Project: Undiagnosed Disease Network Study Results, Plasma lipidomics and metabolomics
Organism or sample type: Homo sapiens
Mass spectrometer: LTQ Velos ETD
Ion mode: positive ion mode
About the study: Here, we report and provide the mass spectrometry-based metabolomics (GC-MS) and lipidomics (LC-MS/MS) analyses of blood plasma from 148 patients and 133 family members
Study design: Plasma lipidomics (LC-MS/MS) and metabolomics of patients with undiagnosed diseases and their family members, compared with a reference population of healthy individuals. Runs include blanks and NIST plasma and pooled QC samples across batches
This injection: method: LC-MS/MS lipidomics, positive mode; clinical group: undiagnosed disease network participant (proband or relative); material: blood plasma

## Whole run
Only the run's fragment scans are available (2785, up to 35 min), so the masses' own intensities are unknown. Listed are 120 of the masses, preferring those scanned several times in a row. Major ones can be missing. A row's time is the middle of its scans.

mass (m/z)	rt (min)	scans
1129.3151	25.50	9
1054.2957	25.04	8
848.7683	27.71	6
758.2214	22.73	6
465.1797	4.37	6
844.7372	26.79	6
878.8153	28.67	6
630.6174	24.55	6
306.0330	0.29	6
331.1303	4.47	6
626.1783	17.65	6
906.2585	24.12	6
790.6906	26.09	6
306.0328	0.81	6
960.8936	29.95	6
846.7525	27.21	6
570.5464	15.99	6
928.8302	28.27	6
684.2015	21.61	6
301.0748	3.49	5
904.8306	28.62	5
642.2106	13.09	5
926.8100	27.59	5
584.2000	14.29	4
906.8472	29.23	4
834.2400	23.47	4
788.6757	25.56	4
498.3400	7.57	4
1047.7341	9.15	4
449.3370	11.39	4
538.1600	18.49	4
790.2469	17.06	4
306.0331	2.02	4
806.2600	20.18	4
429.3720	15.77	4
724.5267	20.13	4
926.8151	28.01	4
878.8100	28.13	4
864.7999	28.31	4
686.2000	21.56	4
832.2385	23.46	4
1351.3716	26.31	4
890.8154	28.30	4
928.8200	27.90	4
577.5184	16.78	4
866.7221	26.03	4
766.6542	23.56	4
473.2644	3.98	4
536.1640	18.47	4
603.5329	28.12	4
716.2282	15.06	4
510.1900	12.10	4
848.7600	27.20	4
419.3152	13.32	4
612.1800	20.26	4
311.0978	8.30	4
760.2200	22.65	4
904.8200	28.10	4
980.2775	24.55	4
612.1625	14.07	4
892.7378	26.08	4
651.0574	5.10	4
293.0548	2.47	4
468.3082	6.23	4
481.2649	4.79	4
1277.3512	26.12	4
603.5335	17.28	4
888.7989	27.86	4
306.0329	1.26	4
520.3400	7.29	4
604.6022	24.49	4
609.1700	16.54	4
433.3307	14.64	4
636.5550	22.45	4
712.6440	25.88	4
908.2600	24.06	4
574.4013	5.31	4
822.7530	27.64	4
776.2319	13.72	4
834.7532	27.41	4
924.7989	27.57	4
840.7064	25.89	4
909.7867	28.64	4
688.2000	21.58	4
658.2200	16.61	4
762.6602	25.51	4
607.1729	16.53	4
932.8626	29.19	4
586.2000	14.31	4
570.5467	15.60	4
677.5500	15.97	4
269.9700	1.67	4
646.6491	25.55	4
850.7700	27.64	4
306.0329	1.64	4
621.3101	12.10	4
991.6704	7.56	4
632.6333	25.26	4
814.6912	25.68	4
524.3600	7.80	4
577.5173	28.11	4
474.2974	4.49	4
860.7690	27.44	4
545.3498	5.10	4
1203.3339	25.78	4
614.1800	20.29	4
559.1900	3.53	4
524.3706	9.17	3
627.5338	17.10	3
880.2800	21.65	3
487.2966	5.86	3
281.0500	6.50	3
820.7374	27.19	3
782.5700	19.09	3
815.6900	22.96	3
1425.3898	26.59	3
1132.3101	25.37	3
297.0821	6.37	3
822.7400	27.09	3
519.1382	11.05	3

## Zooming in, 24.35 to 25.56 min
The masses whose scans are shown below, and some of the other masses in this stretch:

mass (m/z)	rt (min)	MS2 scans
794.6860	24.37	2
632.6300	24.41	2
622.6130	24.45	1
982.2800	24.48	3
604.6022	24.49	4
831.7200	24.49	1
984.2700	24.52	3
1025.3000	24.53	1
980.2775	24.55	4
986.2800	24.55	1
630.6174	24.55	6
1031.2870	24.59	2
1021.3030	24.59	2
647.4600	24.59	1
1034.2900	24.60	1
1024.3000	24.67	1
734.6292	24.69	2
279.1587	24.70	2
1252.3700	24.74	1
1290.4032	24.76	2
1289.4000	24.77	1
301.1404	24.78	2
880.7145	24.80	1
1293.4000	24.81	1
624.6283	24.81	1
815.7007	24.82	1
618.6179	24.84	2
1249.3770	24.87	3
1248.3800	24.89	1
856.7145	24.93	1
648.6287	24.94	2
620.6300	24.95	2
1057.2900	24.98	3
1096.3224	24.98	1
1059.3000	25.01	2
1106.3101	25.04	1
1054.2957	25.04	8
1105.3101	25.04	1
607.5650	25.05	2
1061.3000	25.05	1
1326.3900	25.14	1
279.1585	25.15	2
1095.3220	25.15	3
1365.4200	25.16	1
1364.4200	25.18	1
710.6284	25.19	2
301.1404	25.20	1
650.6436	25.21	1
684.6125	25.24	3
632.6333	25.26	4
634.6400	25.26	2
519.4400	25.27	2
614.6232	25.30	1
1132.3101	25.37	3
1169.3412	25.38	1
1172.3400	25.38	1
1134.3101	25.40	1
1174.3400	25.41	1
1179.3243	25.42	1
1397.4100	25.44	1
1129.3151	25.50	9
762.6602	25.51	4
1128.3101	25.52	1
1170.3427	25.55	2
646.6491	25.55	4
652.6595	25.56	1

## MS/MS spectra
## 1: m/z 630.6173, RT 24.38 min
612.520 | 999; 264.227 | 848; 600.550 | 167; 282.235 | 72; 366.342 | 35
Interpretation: Tentative composition C42H80NO2+. A better scan would help confirm this. Some main peaks are unassigned, so the spectrum may be mixed.

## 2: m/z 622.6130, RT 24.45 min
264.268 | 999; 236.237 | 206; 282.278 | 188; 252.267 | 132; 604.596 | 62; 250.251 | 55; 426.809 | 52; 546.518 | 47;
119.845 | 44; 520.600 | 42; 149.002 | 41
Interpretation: The fragments point to ceramide: Cer 18:1;O2/22:0, C40H79NO3, [M+H]+. Double-bond positions are not determined.
Peak formulas, by exact mass: m/z 282.278 C18H36NO+; m/z 264.268 C18H34N+; m/z 236.237 C16H30N+

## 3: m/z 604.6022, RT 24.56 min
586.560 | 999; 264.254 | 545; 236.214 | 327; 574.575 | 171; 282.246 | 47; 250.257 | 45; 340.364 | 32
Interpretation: Elutes with scan 2, and together they fit one molecule, C40H79NO3, as [M+H]+ there and [M+H-H2O]+ here. So this ion is probably C40H78NO2+.

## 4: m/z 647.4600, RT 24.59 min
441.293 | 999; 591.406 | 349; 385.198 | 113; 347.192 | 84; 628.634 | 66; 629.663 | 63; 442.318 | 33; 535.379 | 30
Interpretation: [M+H]+ of C42H63O3P; best candidate, uncertain: Irgafos 168, CC(C)(C)c1ccc(OP(Oc2ccc(C(C)(C)C)cc2C(C)(C)C)Oc2ccc(C(C)(C)C)cc2C(C)(C)C)c(C(C)(C)C)c1. A better scan would help confirm this. (p = 0.54).
Chance of each structure for C42H63O3P [M+H]+: 0.54 Irgafos 168, CC(C)(C)c1ccc(OP(Oc2ccc(C(C)(C)C)cc2C(C)(C)C)Oc2ccc(C(C)(C)C)cc2C(C)(C)C)c(C(C)(C)C)c1; 0.04 tris(2,4-dibutylphenyl) phosphite, CCCCc1ccc(OP(Oc2ccc(CCCC)cc2CCCC)Oc2ccc(CCCC)cc2CCCC)c(CCCC)c1; 0.04 tris(2,5-dibutylphenyl) phosphite, CCCCc1ccc(CCCC)c(OP(Oc2cc(CCCC)ccc2CCCC)Oc2cc(CCCC)ccc2CCCC)c1; 0.38 other

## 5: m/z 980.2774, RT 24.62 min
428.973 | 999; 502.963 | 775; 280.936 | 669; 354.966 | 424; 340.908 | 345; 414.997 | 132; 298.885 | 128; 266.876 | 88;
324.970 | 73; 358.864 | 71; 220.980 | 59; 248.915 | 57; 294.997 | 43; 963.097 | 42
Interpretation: Reads as siloxane background ion. A better scan would help confirm this. (p = 0.93)

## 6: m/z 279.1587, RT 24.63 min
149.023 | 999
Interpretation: C16H23O4+; most likely C16H22O4 as [M+H]+. No structure assigned. (p = 0.78). Class: Benzene and substituted derivatives.
Peak formulas, by exact mass: m/z 149.023 C8H5O3+
Chance of each structure for C16H22O4 [M+H]+: 0.27 Dibutyl phthalate, CCCCOC(=O)c1ccccc1C(=O)OCCCC; 0.07 Diisobutyl phthalate, CC(C)COC(=O)c1ccccc1C(=O)OCC(C)C; 0.07 Octyl hydrogen phthalate, CCCCCCCCOC(=O)c1ccccc1C(=O)O; 0.59 other

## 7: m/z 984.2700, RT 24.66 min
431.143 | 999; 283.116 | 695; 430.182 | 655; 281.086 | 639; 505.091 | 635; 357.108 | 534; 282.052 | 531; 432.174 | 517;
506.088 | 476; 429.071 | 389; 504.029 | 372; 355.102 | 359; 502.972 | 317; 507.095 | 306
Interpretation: Reads as siloxane background ion. A better scan would help confirm this. (p = 0.91)

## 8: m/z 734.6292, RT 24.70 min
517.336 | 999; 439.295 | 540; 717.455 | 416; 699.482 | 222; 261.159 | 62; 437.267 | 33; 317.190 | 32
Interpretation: The ion is C45H84NO6+. A better scan would help confirm this. Some main peaks are unassigned, so the spectrum may be mixed.

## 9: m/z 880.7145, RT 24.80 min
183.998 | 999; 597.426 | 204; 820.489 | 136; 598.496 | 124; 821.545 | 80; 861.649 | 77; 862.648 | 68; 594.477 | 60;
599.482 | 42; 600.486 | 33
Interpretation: Tentative composition C52H99NO7P+. A better scan would help confirm this. Some main peaks are unassigned, so the spectrum may be mixed.

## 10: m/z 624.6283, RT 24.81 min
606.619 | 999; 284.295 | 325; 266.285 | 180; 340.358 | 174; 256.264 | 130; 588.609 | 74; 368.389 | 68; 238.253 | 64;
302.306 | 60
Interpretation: C40H81NO3, seen as [M+H]+: Cer 40:0;O2.
Peak formulas, by exact mass: m/z 606.619 C40H80NO2+; m/z 588.609 C40H78NO+; m/z 368.389 C24H50NO+; m/z 340.358 C22H46NO+; m/z 302.306 C18H40NO2+; m/z 284.295 C18H38NO+; m/z 266.285 C18H36N+; m/z 256.264 C16H34NO+; m/z 238.253 C16H32N+

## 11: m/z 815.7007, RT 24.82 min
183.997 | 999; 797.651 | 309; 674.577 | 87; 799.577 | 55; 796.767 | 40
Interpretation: Tentative composition C47H96N2O6P+. A better scan would help confirm this. Some main peaks are unassigned, so the spectrum may be mixed.

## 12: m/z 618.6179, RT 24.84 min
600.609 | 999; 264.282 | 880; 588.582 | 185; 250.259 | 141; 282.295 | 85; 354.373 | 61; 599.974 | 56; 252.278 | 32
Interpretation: Tentative composition C41H80NO2+. (p = 0.51).
Peak formulas, by exact mass: m/z 600.609 C41H78NO+; m/z 354.373 C23H48NO+

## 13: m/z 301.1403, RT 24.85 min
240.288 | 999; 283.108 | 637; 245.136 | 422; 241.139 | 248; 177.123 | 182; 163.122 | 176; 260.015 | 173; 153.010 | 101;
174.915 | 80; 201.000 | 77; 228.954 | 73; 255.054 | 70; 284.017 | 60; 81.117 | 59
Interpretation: The ion is C16H22NaO4+. Another ion of the same compound would help confirm this.

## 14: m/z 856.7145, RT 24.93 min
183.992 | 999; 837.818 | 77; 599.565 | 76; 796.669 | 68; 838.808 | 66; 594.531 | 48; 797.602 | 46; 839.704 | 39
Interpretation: Tentative composition C50H99NO7P+. A better scan would help confirm this. (p = 0.75).
Peak formulas, by exact mass: m/z 183.992 C7H5O4P+•

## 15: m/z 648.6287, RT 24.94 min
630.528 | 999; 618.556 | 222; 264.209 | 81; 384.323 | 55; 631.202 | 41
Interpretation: The ion is C42H82NO3+. A better scan would help confirm this. Some main peaks are unassigned, so the spectrum may be mixed.

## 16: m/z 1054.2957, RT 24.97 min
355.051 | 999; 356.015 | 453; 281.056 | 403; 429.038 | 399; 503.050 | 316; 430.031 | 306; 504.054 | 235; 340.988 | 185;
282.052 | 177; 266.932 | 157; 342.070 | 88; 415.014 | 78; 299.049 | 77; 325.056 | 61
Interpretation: Reads as siloxane background ion. A better scan would help confirm this. (p = 0.93)

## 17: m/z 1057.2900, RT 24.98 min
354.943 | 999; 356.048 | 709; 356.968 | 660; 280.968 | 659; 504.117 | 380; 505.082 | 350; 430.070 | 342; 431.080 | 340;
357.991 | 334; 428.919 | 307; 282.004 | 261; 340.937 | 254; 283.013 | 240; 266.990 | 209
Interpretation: Reads as siloxane background ion. A better scan would help confirm this. (p = 0.93)

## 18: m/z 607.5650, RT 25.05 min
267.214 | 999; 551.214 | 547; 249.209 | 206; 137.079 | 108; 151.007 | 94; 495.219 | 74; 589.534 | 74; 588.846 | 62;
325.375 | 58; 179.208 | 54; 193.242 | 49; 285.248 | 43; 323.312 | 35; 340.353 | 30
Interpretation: Tentative composition C39H75O4+. A better scan would help confirm this. Some main peaks are unassigned, so the spectrum may be mixed.

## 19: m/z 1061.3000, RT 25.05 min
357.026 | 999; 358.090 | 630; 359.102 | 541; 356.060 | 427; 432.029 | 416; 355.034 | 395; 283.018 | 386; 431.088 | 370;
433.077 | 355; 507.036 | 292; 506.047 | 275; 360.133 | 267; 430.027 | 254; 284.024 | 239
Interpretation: Reads as siloxane background ion. A better scan would help confirm this. (p = 0.93)

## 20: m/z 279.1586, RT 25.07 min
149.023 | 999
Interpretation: C16H23O4+; most likely C16H22O4 as [M+H]+. No structure assigned. (p = 0.95).
Peak formulas, by exact mass: m/z 149.023 C8H5O3+
Chance of each structure for C16H22O4 [M+H]+: 0.29 Dibutyl phthalate, CCCCOC(=O)c1ccccc1C(=O)OCCCC; 0.07 Octyl hydrogen phthalate, CCCCCCCCOC(=O)c1ccccc1C(=O)O; 0.07 Diisobutyl phthalate, CC(C)COC(=O)c1ccccc1C(=O)OCC(C)C; 0.57 other

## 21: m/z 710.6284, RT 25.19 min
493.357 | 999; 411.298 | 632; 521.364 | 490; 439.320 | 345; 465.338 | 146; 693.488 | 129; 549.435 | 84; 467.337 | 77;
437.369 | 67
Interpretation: The ion is C43H84NO6+. A better scan would help confirm this. Some main peaks are unassigned, so the spectrum may be mixed.

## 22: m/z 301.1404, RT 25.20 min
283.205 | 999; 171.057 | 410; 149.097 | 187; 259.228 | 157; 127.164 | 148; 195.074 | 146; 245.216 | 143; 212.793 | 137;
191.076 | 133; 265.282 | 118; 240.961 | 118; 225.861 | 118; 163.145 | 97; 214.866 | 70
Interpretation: The ion is C16H22NaO4+. Another ion of the same compound would help confirm this.

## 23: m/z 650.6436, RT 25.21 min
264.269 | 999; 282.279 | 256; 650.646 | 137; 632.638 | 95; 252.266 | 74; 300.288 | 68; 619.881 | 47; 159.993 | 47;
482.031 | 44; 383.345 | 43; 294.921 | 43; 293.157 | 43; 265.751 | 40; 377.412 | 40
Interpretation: Lipid: Cer 18:1;O2/24:0 (C42H83NO3, [M+H]+). Double-bond positions are not determined.
Peak formulas, by exact mass: m/z 650.646 C42H84NO3+ (precursor); m/z 300.288 C18H38NO2+; m/z 282.279 C18H36NO+; m/z 264.269 C18H34N+

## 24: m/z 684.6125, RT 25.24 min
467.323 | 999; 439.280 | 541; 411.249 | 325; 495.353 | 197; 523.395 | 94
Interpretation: Tentative composition C41H82NO6+. Some main peaks are unassigned, so the spectrum may be mixed.

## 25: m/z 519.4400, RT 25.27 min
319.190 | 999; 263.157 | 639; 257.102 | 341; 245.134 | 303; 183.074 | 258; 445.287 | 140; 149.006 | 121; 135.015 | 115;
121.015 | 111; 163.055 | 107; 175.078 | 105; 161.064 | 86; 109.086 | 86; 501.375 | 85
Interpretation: The ion is C33H59O4+. A better scan would help confirm this. Some main peaks are unassigned, so the spectrum may be mixed.

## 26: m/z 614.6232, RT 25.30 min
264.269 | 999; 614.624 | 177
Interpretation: Likely the lipid Cer 42:1;O2 (C42H83NO3, [M+H-2H2O]+). (p = 0.88).
Peak formulas, by exact mass: m/z 614.624 C42H80NO+ (precursor); m/z 264.269 C18H34N+

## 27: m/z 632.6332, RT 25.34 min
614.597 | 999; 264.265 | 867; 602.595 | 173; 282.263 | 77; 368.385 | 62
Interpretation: Comes out with scan 23, and the two masses fit one molecule, C42H83NO3, as [M+H]+ there and [M+H-H2O]+ here. Likely the lipid Cer 42:1;O2 (C42H83NO3, [M+H-H2O]+).

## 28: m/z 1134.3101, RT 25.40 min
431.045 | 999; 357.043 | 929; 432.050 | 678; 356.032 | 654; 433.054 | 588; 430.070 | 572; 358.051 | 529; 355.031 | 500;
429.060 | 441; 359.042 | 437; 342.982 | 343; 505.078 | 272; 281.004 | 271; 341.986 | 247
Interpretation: Reads as siloxane background ion. A better scan would help confirm this. (p = 0.93)

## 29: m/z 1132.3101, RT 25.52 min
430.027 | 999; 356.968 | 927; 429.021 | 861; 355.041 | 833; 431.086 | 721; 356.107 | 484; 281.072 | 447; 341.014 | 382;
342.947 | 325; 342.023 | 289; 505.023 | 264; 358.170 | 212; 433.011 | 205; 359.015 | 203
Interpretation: Reads as siloxane background ion. A better scan would help confirm this. (p = 0.93)

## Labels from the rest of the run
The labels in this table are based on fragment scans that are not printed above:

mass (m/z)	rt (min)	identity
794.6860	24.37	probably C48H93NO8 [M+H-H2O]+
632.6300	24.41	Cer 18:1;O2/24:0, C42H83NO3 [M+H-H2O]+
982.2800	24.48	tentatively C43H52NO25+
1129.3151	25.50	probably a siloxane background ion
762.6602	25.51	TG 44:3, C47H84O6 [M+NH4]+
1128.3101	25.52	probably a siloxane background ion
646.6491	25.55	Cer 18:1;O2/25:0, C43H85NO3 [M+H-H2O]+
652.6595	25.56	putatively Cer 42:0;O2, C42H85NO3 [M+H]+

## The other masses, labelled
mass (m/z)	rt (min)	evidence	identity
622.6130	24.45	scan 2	Cer 18:1;O2/22:0, C40H79NO3 [M+H]+
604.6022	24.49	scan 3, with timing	probably [M+H-H2O]+ of the molecule that gives 622.6130 (Cer 18:1;O2/22:0)
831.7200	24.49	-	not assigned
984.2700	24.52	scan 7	probably a siloxane background ion
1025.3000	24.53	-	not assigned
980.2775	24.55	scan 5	probably a siloxane background ion
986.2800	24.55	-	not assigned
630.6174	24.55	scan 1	tentatively C42H80NO2+ (the spectrum may be mixed)
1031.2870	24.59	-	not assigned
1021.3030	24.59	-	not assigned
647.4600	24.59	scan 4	tentatively Irgafos 168, C42H63O3P [M+H]+, usually a lab contaminant
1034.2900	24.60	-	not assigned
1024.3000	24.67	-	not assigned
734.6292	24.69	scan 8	probably C45H84NO6+ (the spectrum may be mixed)
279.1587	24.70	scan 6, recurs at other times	probably C16H22O4 [M+H]+ (perhaps background, or a peak's tail)
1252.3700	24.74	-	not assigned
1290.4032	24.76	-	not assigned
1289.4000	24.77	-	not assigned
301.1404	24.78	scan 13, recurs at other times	probably C16H22NaO4+ (perhaps background, or a peak's tail)
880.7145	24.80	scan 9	tentatively C52H99NO7P+ (the spectrum may be mixed)
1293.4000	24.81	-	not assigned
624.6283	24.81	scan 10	putatively Cer 40:0;O2, C40H81NO3 [M+H]+
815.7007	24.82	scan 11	tentatively C47H96N2O6P+ (the spectrum may be mixed)
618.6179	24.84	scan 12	tentatively C41H80NO2+
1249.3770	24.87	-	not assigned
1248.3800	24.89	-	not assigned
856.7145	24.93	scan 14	tentatively C50H99NO7P+
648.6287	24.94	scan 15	probably C42H82NO3+ (the spectrum may be mixed)
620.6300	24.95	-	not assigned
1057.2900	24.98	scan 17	probably a siloxane background ion
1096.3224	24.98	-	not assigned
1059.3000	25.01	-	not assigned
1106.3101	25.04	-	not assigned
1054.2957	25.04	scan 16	probably a siloxane background ion
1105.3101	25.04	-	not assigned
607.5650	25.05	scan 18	tentatively C39H75O4+ (the spectrum may be mixed)
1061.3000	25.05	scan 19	probably a siloxane background ion
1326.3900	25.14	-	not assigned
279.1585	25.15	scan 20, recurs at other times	probably C16H22O4 [M+H]+ (perhaps background, or a peak's tail)
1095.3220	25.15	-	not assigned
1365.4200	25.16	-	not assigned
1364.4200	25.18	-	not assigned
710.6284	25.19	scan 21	probably C43H84NO6+ (the spectrum may be mixed)
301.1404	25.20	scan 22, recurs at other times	probably C16H22NaO4+ (perhaps background, or a peak's tail)
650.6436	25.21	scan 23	Cer 18:1;O2/24:0, C42H83NO3 [M+H]+
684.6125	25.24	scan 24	tentatively C41H82NO6+ (the spectrum may be mixed)
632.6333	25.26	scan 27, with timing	probably [M+H-H2O]+ of the molecule that gives 650.6436 (Cer 18:1;O2/24:0)
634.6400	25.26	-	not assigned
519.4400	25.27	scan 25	probably C33H59O4+ (the spectrum may be mixed)
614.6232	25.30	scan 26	likely Cer 42:1;O2, C42H83NO3 [M+H-2H2O]+
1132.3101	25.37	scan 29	probably a siloxane background ion
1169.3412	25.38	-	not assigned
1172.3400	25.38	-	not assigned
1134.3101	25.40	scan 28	probably a siloxane background ion
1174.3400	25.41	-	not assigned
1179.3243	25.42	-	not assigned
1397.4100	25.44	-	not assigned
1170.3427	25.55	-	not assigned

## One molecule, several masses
- At 24.45 min, 2 masses probably come from one molecule, Cer 18:1;O2/22:0 (C40H79NO3): 622.6130 [M+H]+ and 604.6022 [M+H-H2O]+.
- At 25.21 min, 2 masses probably come from one molecule, Cer 18:1;O2/24:0 (C42H83NO3): 650.6436 [M+H]+ and 632.6333 [M+H-H2O]+.